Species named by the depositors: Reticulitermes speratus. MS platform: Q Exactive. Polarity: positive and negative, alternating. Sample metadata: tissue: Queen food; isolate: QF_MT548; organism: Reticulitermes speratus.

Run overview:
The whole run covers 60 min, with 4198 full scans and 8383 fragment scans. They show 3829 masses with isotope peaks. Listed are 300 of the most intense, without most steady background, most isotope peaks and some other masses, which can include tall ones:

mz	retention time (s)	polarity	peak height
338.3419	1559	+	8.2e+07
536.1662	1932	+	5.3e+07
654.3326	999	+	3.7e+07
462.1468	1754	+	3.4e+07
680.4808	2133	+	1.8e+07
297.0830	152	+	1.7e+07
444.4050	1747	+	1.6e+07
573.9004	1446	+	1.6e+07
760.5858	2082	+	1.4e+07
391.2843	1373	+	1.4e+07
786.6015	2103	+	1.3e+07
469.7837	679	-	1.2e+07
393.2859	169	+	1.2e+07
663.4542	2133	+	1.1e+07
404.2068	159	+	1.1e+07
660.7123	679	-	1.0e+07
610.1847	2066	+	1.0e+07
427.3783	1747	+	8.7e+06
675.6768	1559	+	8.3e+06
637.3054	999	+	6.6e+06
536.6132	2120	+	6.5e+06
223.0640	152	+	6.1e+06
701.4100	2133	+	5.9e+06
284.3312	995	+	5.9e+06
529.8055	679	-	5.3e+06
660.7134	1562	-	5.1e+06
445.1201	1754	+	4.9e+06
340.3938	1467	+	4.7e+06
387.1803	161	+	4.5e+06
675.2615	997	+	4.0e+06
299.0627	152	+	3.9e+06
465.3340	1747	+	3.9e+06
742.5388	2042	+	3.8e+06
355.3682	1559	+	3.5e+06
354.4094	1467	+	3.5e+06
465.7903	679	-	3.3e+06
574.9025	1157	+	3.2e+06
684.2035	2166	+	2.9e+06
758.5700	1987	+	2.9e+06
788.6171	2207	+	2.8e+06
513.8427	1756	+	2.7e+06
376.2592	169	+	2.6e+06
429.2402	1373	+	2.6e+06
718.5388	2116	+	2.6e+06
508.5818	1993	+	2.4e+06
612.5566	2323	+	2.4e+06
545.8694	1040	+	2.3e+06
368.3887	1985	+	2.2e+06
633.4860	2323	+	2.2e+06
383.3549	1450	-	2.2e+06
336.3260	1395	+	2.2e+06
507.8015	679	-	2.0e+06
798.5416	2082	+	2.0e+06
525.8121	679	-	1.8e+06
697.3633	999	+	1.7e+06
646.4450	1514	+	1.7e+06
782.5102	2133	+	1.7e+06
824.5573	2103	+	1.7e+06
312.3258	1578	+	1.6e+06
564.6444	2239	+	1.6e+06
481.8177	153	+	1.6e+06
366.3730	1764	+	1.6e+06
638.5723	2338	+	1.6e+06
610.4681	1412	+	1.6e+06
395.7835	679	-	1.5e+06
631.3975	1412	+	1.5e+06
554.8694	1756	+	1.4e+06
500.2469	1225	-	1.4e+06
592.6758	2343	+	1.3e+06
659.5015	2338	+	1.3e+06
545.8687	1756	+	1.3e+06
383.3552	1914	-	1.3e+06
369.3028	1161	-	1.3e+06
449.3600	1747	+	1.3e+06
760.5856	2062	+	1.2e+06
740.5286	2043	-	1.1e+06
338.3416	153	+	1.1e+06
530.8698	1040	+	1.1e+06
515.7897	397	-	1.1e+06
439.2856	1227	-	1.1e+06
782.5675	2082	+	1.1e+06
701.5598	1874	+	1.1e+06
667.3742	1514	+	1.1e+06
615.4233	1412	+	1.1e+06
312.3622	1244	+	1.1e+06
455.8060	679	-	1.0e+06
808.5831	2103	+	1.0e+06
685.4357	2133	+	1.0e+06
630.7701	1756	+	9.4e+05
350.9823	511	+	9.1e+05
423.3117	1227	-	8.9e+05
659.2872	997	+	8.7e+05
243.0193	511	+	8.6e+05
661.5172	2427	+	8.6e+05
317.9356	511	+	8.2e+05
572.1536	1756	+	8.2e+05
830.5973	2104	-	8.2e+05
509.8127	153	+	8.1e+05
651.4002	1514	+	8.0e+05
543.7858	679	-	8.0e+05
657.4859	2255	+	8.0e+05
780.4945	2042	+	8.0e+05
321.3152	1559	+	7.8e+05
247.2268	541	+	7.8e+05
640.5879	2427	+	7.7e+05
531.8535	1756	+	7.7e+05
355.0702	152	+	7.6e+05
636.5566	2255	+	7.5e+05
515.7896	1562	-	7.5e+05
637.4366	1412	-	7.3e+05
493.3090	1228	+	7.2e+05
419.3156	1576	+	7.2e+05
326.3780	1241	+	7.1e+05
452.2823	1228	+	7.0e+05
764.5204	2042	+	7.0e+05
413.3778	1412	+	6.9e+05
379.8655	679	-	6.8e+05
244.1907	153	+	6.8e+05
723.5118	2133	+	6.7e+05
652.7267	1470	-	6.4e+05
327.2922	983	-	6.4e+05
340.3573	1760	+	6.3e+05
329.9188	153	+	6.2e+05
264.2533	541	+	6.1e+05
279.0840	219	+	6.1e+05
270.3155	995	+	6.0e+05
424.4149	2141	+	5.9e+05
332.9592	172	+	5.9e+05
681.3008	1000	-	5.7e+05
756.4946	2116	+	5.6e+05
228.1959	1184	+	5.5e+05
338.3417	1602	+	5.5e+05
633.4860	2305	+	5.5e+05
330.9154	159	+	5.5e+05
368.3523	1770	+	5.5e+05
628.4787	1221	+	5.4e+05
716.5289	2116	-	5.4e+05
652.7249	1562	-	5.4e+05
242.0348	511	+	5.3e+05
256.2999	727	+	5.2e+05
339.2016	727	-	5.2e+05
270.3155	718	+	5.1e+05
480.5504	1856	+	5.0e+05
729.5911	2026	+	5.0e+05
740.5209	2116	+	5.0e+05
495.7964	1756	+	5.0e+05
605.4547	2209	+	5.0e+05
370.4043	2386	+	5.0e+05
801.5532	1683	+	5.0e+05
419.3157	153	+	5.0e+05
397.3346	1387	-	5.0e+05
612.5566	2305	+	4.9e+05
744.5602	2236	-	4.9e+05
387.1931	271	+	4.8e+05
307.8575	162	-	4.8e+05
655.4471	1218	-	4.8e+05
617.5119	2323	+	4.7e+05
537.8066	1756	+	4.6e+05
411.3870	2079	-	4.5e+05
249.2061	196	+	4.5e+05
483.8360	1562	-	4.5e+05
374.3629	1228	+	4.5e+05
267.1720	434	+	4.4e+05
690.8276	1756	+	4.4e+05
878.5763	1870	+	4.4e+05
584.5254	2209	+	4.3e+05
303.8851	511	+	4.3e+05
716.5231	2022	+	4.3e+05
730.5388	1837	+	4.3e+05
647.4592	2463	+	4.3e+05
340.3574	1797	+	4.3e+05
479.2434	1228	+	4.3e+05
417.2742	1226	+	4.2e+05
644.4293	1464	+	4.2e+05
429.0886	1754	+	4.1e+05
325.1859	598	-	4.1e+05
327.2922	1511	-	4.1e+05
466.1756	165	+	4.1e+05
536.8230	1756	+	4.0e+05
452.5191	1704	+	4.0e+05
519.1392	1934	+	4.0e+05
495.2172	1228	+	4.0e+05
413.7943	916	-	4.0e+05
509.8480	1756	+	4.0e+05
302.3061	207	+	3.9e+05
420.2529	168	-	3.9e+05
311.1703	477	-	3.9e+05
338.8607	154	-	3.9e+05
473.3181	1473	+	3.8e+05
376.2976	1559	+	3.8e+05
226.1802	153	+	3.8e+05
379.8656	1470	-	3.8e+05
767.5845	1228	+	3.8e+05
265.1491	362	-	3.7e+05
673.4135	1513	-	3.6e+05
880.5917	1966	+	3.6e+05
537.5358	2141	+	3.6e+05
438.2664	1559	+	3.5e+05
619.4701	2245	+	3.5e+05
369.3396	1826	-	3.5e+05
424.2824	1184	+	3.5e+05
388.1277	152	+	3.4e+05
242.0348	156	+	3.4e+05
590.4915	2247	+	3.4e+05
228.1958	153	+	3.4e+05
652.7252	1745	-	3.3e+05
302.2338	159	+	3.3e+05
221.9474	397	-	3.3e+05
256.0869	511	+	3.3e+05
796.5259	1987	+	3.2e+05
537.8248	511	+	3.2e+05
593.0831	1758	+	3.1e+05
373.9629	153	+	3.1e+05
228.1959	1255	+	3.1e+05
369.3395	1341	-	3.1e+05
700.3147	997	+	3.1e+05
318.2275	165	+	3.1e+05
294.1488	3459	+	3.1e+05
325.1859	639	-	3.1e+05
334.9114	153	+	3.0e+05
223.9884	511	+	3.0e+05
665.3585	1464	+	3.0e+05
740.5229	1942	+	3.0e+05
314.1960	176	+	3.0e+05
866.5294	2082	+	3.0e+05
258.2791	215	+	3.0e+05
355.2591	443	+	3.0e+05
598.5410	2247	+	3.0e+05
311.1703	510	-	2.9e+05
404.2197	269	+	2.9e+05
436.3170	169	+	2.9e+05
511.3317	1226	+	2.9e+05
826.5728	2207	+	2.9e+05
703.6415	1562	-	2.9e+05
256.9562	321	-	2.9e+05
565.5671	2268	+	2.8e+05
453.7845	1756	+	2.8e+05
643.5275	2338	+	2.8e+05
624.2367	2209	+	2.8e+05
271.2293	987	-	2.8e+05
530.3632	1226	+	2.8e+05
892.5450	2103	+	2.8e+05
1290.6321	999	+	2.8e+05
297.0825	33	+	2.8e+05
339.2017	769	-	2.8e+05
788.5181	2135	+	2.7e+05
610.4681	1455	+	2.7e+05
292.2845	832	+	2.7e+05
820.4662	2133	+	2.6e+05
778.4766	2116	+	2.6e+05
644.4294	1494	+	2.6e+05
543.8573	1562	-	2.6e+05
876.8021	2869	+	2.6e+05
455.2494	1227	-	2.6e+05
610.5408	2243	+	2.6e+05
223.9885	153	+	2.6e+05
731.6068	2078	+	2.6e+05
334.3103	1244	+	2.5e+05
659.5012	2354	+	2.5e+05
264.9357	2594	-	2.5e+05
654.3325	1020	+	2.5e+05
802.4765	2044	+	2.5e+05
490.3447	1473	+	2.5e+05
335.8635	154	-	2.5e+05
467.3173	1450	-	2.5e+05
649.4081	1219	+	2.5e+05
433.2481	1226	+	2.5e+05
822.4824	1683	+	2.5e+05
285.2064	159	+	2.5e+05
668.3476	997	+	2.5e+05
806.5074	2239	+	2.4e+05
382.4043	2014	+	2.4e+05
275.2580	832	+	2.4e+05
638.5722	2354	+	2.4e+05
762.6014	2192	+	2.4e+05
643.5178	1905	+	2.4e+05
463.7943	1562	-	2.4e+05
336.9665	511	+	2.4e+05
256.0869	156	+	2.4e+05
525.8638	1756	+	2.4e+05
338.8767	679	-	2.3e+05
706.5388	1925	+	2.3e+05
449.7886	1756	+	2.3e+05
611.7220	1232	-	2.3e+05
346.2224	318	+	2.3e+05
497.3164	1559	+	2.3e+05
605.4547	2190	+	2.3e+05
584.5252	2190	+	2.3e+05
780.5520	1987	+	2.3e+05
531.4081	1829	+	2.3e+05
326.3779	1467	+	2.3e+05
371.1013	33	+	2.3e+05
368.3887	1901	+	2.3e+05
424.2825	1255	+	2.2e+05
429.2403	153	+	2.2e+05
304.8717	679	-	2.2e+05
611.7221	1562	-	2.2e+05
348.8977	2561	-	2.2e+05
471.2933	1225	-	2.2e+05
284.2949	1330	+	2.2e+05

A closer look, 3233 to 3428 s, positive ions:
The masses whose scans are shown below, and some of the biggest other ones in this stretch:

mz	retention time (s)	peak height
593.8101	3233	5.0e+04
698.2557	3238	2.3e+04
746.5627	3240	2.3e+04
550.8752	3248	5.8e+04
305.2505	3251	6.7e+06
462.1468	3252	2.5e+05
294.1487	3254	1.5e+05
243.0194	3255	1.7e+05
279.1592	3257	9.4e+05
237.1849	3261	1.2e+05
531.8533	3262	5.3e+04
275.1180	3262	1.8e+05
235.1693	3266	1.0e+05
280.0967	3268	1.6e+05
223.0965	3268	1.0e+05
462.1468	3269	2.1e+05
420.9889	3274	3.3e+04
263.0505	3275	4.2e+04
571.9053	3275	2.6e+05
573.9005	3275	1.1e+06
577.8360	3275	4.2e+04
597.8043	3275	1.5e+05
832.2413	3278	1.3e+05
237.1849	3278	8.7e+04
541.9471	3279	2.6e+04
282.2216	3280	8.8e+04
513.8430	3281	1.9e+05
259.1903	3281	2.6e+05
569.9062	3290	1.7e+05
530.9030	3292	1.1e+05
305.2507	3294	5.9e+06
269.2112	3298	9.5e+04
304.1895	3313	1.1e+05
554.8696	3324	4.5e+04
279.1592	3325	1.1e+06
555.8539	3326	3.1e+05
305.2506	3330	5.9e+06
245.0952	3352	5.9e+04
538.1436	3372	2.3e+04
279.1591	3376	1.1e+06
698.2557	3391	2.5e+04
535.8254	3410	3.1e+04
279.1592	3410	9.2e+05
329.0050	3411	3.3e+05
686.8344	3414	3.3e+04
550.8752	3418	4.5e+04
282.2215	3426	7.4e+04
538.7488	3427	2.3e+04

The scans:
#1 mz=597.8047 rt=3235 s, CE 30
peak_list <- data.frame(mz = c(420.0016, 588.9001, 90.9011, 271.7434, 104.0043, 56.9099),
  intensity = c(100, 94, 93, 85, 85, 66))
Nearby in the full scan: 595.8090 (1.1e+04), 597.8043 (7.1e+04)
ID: Likely inorganic or metal-containing ion.

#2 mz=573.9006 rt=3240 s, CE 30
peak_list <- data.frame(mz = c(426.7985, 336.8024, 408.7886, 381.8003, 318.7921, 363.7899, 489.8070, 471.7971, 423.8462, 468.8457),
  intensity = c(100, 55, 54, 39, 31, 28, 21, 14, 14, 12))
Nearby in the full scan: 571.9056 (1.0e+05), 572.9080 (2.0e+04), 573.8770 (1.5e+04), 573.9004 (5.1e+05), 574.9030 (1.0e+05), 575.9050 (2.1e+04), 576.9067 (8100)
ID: Likely inorganic or metal-containing ion.

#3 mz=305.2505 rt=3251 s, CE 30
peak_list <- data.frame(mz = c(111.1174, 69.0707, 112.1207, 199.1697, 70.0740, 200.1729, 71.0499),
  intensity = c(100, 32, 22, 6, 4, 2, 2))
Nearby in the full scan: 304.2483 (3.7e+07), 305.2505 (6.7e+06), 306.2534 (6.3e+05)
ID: [M+NH4]+ of C16H30O4; best candidate, uncertain: 2,2,4-Trimethyl-1,3-pentadienol diisobutyrate, CC(C)C(=O)OCC(C)(C)C(OC(=O)C(C)C)C(C)C. The selected precursor is its M+1 isotope peak.

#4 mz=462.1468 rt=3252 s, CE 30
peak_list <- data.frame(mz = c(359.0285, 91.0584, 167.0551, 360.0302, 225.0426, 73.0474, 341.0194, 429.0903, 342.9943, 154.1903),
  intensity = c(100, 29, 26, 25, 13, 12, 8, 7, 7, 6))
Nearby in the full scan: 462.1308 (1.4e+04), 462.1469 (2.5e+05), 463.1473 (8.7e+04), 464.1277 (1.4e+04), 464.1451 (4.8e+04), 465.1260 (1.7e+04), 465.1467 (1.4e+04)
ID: Likely siloxane background ion.

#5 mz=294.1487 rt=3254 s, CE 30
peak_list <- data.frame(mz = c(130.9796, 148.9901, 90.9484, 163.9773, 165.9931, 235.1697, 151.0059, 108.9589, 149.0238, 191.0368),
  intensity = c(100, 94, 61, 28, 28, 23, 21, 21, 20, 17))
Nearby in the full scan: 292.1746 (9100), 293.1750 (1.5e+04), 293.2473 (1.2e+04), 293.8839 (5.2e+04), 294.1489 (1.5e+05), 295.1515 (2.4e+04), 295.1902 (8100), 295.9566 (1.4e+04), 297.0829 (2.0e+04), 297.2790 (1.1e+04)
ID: Likely iron adduct ion: FeC12H30O4+.

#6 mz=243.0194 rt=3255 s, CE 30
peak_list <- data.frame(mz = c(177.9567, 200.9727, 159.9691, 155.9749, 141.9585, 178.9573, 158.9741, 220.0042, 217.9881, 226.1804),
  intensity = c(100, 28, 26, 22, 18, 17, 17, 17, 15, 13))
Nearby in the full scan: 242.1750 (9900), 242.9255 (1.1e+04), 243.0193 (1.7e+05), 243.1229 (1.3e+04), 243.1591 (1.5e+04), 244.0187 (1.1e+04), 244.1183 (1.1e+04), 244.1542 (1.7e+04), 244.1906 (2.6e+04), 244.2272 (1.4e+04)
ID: Likely inorganic or metal-containing ion.

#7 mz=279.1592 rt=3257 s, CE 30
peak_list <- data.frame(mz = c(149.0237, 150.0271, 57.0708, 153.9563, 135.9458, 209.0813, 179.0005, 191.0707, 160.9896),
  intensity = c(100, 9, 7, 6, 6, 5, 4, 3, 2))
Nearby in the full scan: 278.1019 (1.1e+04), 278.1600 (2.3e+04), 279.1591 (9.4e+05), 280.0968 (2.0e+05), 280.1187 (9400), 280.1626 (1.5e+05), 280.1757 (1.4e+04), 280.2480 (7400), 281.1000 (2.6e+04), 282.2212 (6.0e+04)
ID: Ion formula probably C16H23O4+. The call may need more than this one scan.
Assigned peaks: 57.0708 = C4H9+; 149.0237 = C8H5O3+; 209.0813 = C11H13O4+ (C5H10 lost)

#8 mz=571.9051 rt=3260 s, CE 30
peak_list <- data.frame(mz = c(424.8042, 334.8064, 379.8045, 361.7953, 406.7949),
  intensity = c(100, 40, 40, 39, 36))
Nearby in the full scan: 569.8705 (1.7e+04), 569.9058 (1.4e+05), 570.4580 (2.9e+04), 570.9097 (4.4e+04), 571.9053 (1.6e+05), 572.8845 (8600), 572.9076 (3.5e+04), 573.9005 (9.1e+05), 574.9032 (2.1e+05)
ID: Likely inorganic or metal-containing ion.

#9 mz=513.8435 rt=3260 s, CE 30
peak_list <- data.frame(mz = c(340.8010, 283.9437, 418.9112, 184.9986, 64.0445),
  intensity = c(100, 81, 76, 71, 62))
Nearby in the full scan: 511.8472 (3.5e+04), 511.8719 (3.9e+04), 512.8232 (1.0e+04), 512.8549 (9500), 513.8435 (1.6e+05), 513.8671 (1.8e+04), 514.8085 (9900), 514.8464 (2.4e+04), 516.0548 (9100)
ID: Likely inorganic or metal-containing ion.

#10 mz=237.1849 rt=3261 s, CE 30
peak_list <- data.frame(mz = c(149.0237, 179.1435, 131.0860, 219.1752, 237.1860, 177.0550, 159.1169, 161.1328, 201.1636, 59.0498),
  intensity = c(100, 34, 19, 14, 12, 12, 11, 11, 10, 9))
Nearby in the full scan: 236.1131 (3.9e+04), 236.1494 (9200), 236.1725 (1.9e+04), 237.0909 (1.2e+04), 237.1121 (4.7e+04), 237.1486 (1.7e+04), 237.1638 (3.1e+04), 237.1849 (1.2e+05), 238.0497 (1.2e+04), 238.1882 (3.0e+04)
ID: C15H25O2+; most likely C15H24O2 as [M+H]+. No structure assigned. Much of the strong signal is not assigned to this ion.

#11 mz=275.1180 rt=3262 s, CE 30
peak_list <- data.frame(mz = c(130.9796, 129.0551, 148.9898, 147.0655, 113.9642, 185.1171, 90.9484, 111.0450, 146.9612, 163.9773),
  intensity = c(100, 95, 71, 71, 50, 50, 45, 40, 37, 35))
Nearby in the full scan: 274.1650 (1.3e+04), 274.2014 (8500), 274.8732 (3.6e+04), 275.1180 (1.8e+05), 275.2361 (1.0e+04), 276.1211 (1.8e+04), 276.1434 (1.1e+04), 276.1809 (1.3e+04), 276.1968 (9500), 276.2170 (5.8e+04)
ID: Likely iron adduct ion: FeC11H25NO3+.

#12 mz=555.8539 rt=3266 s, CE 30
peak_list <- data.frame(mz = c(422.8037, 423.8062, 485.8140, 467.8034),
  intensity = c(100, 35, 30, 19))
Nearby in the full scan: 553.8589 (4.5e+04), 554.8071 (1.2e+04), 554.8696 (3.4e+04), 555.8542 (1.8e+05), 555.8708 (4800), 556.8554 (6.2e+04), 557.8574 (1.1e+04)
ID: Likely inorganic or metal-containing ion.

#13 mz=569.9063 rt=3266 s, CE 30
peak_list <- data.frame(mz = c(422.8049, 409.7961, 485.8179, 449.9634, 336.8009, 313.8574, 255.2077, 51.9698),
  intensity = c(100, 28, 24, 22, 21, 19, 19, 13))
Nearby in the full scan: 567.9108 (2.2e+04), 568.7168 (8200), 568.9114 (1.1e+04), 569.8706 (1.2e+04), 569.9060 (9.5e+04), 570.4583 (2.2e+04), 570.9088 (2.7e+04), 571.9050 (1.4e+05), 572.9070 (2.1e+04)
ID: Likely inorganic or metal-containing ion.

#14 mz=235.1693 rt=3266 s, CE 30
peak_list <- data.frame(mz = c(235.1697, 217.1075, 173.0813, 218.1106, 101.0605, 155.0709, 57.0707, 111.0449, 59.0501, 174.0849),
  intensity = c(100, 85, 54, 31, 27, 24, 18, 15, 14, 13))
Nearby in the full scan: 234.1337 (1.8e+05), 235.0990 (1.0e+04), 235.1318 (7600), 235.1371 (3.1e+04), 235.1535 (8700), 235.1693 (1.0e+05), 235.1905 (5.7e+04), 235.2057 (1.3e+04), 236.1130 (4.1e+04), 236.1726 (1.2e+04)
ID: Ion formula probably C15H23O2+. The call may need more than this one scan. Much of the strong signal is not assigned to this ion. The spectrum may be mixed.

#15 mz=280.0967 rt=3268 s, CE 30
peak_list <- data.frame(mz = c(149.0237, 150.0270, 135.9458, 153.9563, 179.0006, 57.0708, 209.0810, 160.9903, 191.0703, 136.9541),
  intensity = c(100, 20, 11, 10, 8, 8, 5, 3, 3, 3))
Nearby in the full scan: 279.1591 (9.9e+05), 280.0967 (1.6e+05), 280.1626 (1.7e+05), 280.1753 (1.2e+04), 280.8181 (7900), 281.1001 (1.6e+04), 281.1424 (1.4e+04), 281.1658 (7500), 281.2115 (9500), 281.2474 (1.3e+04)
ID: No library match. Formula candidates: C17H14NO3+ 0.20. The spectrum may be mixed.

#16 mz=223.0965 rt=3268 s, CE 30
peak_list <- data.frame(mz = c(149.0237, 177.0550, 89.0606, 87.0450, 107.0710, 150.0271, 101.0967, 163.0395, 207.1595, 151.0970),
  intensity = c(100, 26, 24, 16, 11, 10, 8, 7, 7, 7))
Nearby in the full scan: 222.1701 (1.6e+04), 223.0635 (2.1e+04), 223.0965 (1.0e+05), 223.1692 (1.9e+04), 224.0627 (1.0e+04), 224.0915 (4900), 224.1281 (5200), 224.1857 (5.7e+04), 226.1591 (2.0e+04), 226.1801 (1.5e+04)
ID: Likely Diethyl phthalate, CCOC(=O)c1ccccc1C(=O)OCC (C12H14O4, [M+H]+). Class: Benzene and substituted derivatives.
Chance of each structure for C12H14O4 [M+H]+: 0.85 Diethyl phthalate, CCOC(=O)c1ccccc1C(=O)OCC; 0.15 something else
Assigned peaks: 87.0450 = C4H7O2+; 89.0606 = C4H9O2+; 107.0710 = C4H11O3+; 149.0237 = C8H5O3+ (C4H10O lost); 163.0395 = C9H7O3+ (C3H8O lost); 177.0550 = C10H9O3+ (C2H6O lost)

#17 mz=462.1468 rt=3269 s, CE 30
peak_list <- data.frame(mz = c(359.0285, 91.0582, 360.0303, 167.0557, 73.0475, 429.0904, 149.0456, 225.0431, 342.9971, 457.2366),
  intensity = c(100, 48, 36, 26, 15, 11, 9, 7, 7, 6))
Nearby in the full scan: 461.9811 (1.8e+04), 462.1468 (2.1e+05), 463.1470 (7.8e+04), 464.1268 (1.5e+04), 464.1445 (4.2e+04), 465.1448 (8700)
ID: Likely siloxane background ion.

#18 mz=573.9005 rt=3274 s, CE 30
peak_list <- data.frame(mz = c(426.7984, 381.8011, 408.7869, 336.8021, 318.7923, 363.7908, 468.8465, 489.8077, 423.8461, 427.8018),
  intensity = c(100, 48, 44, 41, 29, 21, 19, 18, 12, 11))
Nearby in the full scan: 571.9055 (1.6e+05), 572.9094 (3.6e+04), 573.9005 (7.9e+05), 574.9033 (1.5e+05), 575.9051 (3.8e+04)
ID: Likely inorganic or metal-containing ion.

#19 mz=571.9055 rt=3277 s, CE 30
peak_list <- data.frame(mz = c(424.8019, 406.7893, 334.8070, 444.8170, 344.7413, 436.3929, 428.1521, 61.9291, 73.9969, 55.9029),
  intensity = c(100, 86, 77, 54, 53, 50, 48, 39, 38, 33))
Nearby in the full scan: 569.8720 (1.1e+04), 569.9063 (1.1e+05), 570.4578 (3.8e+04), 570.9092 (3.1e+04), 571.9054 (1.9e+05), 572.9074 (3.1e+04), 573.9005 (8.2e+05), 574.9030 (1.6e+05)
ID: Likely inorganic or metal-containing ion.

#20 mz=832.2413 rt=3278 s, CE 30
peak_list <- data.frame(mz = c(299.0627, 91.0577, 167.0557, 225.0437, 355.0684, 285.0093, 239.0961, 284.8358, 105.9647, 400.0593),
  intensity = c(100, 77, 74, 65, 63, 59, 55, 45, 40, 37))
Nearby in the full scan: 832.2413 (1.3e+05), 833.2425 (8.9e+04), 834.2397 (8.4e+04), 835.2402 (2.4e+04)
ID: Likely siloxane background ion.

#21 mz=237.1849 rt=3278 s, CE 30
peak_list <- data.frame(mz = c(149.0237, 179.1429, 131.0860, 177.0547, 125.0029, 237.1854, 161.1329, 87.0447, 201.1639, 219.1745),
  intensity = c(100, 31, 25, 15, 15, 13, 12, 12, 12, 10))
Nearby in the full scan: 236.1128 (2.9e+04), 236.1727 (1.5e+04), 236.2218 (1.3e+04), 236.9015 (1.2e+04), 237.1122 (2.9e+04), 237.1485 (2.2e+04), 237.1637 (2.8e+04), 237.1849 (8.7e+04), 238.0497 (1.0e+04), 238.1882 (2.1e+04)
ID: C15H25O2+; most likely C15H24O2 as [M+H]+. No structure assigned. Much of the strong signal is not assigned to this ion. The spectrum may be mixed.

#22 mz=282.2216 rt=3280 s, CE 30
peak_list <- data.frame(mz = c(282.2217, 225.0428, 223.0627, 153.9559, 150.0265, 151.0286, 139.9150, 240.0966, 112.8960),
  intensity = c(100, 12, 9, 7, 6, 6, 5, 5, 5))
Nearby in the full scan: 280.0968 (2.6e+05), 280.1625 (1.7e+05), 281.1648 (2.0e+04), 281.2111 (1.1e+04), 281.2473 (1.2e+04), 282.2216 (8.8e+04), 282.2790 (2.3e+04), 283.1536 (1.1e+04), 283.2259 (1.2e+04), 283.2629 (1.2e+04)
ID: Likely siloxane background ion.

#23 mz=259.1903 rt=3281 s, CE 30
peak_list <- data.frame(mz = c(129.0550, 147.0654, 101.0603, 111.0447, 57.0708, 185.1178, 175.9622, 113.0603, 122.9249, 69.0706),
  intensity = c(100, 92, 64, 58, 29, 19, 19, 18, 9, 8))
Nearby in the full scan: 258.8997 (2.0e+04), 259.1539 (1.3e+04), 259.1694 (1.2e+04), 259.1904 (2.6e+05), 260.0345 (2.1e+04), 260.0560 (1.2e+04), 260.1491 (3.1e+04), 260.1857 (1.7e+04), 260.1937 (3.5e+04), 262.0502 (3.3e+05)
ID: C14H27O4+; most likely C14H26O4 as [M+H]+. No structure assigned. Class: Fatty Acyls.
Assigned peaks: 57.0708 = C4H9+; 69.0706 = C5H9+; 101.0603 = C5H9O2+; 111.0447 = C6H7O2+; 113.0603 = C6H9O2+; 129.0550 = C6H9O3+; 147.0654 = C6H11O4+; 185.1178 = C10H17O3+ (C4H10O lost)

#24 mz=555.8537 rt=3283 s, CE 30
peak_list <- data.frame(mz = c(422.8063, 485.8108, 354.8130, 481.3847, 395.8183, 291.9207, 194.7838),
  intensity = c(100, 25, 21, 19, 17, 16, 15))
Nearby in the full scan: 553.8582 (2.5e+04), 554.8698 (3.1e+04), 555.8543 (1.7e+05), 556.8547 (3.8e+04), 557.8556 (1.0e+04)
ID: Likely inorganic or metal-containing ion.

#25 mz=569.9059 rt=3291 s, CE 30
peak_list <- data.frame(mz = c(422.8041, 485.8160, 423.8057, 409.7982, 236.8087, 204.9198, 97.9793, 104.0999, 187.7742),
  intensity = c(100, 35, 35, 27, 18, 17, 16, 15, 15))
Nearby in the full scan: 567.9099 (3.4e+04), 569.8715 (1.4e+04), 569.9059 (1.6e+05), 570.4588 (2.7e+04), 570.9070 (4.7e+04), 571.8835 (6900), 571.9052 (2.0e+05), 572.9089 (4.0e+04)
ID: Likely inorganic or metal-containing ion.

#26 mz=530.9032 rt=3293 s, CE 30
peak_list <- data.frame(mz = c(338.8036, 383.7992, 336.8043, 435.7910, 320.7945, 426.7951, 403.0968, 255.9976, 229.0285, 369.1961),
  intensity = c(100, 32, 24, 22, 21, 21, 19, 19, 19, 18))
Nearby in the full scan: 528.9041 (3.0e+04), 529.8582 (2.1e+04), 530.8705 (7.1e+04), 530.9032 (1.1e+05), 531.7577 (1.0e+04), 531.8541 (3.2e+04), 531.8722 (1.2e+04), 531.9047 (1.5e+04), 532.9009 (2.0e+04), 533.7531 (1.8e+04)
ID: Likely inorganic or metal-containing ion.

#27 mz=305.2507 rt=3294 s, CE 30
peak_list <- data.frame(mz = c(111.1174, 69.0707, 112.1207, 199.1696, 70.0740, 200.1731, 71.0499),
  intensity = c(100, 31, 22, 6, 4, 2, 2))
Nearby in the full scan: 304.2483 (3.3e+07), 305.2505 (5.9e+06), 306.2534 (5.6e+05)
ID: Ion formula probably C16H34NO4+. The selected precursor is its M+1 isotope peak.

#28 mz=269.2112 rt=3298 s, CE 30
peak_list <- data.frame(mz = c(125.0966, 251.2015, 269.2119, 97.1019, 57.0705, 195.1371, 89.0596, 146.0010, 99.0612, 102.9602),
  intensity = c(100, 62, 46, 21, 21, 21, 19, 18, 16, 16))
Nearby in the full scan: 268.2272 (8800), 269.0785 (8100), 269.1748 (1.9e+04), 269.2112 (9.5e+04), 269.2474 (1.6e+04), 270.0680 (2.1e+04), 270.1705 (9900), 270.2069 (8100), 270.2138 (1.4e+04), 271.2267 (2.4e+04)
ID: Ion formula probably C16H29O3+.
Assigned peaks: 57.0705 = C4H9+; 97.1019 = C7H13+; 125.0966 = C8H13O+; 251.2015 = C16H27O2+ (H2O lost); 269.2119 = C16H29O3+ (precursor)

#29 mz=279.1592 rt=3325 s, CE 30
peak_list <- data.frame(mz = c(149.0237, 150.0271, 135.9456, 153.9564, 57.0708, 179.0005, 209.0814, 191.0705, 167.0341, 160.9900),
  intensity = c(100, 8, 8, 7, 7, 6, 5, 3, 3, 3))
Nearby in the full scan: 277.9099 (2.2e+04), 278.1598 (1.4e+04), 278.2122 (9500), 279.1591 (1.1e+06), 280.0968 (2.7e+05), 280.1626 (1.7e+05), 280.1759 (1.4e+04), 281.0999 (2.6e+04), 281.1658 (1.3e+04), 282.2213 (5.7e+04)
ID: C16H23O4+; most likely C16H22O4 as [M+H]+. No structure assigned. Class: Benzene and substituted derivatives.
Assigned peaks: 57.0708 = C4H9+; 149.0237 = C8H5O3+; 209.0814 = C11H13O4+ (C5H10 lost)

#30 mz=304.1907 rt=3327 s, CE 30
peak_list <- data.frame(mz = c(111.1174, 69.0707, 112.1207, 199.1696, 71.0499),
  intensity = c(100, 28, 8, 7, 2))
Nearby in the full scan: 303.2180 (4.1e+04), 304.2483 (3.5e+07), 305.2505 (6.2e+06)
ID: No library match. Formula candidates: C18H26NO3+ 0.78. If right, neutral C18H25NO3, [M+H]+. Assuming C18H26NO3+: peaks explained: 199.1696 C12H23O2+, 111.1174 C8H15+, 69.0707 C5H9+. The spectrum may be mixed.

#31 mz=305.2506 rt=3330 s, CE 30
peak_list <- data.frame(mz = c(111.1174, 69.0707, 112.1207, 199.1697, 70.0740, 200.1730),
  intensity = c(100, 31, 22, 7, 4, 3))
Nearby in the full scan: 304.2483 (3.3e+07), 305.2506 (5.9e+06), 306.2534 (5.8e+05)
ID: Ion formula probably C16H34NO4+. The selected precursor is its M+1 isotope peak.

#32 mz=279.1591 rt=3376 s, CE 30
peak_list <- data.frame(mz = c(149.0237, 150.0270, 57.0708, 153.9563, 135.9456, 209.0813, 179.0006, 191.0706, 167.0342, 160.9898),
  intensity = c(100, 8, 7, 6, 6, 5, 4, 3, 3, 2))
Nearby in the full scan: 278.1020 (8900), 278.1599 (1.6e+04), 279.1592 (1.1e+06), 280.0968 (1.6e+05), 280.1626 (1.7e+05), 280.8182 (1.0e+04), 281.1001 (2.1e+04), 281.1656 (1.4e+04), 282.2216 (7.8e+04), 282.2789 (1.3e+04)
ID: C16H23O4+; most likely C16H22O4 as [M+H]+. No structure assigned. Class: Benzene and substituted derivatives. This scan alone may not settle the call.
Assigned peaks: 57.0708 = C4H9+; 149.0237 = C8H5O3+; 209.0813 = C11H13O4+ (C5H10 lost)

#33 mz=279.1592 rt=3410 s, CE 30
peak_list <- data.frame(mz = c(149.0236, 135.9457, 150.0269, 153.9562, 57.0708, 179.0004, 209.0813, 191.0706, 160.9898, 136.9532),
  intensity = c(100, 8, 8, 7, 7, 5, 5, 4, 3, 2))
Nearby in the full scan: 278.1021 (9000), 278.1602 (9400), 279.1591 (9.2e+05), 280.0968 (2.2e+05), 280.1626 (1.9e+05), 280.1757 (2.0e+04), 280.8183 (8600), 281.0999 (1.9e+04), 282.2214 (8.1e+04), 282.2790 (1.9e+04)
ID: C16H23O4+; most likely C16H22O4 as [M+H]+. No structure assigned. Class: Benzene and substituted derivatives.
Assigned peaks: 57.0708 = C4H9+; 149.0236 = C8H5O3+; 191.0706 = C11H11O3+ (C5H12O lost); 209.0813 = C11H13O4+ (C5H10 lost)

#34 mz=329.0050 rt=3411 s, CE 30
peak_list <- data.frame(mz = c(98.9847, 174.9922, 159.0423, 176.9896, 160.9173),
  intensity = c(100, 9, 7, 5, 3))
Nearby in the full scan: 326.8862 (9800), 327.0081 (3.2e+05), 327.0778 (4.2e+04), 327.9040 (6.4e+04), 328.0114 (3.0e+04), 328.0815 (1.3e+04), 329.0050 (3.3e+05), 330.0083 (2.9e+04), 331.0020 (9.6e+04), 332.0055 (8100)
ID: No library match. Formula candidates: C6H11N4O8P2+ 0.82. If right, neutral C6H10N4O8P2, [M+H]+. Assuming C6H11N4O8P2+: fragment formulas: 174.9922 C2H9O5P2+, 98.9847 H4O4P+.

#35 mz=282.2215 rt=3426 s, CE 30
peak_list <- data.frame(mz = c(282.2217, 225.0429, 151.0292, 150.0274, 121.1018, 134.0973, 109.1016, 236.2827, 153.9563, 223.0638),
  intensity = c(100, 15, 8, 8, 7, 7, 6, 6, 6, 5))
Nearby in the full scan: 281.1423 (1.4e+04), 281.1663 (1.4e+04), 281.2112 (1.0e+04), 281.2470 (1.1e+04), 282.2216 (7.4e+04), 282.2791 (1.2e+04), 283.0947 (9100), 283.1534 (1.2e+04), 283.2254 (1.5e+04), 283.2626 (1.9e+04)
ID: Likely siloxane background ion. This scan alone may not settle the call.

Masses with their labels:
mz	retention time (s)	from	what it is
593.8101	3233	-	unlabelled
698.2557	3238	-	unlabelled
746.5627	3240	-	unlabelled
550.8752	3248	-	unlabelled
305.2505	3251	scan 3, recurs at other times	perhaps an isotope peak of C16H34NO4+ (perhaps background, or a peak's tail)
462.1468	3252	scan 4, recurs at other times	probably a siloxane background ion (perhaps background, or a peak's tail)
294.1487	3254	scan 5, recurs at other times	probably an iron adduct ion (perhaps background, or a peak's tail)
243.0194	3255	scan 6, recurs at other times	probably an inorganic or metal-containing ion (perhaps background, or a peak's tail)
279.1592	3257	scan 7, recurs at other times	tentatively C16H23O4+ (perhaps background, or a peak's tail)
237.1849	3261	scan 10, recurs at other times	probably C15H24O2 [M+H]+ (the spectrum may be mixed) (perhaps background, or a peak's tail)
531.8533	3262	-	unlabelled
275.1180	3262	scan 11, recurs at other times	probably an iron adduct ion (perhaps background, or a peak's tail)
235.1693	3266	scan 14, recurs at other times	tentatively C15H23O2+ (the spectrum may be mixed) (perhaps background, or a peak's tail)
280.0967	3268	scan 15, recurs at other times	unlabelled (perhaps background, or a peak's tail)
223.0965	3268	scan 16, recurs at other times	likely Diethyl phthalate, C12H14O4 [M+H]+, usually a lab contaminant (perhaps background, or a peak's tail)
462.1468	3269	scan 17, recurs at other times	probably a siloxane background ion (perhaps background, or a peak's tail)
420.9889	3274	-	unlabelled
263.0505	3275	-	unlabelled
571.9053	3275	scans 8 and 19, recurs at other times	probably an inorganic or metal-containing ion (perhaps background, or a peak's tail)
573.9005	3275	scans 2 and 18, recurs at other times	probably an inorganic or metal-containing ion (perhaps background, or a peak's tail)
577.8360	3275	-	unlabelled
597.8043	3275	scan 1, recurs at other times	probably an inorganic or metal-containing ion (perhaps background, or a peak's tail)
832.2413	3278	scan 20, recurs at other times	probably a siloxane background ion (perhaps background, or a peak's tail)
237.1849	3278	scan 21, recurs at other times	probably C15H24O2 [M+H]+ (the spectrum may be mixed) (perhaps background, or a peak's tail)
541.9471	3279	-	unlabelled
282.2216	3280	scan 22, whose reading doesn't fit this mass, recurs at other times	unlabelled (perhaps background, or a peak's tail)
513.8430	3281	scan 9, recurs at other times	probably an inorganic or metal-containing ion (perhaps background, or a peak's tail)
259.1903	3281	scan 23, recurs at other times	probably C14H26O4 [M+H]+ (perhaps background, or a peak's tail)
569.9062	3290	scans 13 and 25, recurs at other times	probably an inorganic or metal-containing ion (perhaps background, or a peak's tail)
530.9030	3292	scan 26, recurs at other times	probably an inorganic or metal-containing ion (perhaps background, or a peak's tail)
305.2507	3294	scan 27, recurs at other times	perhaps an isotope peak of C16H34NO4+ (perhaps background, or a peak's tail)
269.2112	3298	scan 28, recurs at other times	tentatively C16H29O3+ (perhaps background, or a peak's tail)
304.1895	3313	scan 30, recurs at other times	unlabelled (perhaps background, or a peak's tail)
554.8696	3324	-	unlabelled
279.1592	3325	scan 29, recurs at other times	probably C16H22O4 [M+H]+ (perhaps background, or a peak's tail)
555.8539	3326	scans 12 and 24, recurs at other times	probably an inorganic or metal-containing ion (perhaps background, or a peak's tail)
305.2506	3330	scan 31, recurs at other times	perhaps an isotope peak of C16H34NO4+ (perhaps background, or a peak's tail)
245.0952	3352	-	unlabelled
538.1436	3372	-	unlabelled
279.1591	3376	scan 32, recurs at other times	probably C16H22O4 [M+H]+ (perhaps background, or a peak's tail)
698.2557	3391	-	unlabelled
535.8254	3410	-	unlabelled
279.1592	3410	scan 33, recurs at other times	probably C16H22O4 [M+H]+ (perhaps background, or a peak's tail)
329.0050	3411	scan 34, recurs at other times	unlabelled (perhaps background, or a peak's tail)
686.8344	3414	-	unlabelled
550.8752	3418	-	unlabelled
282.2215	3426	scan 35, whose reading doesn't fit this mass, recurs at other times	unlabelled (perhaps background, or a peak's tail)
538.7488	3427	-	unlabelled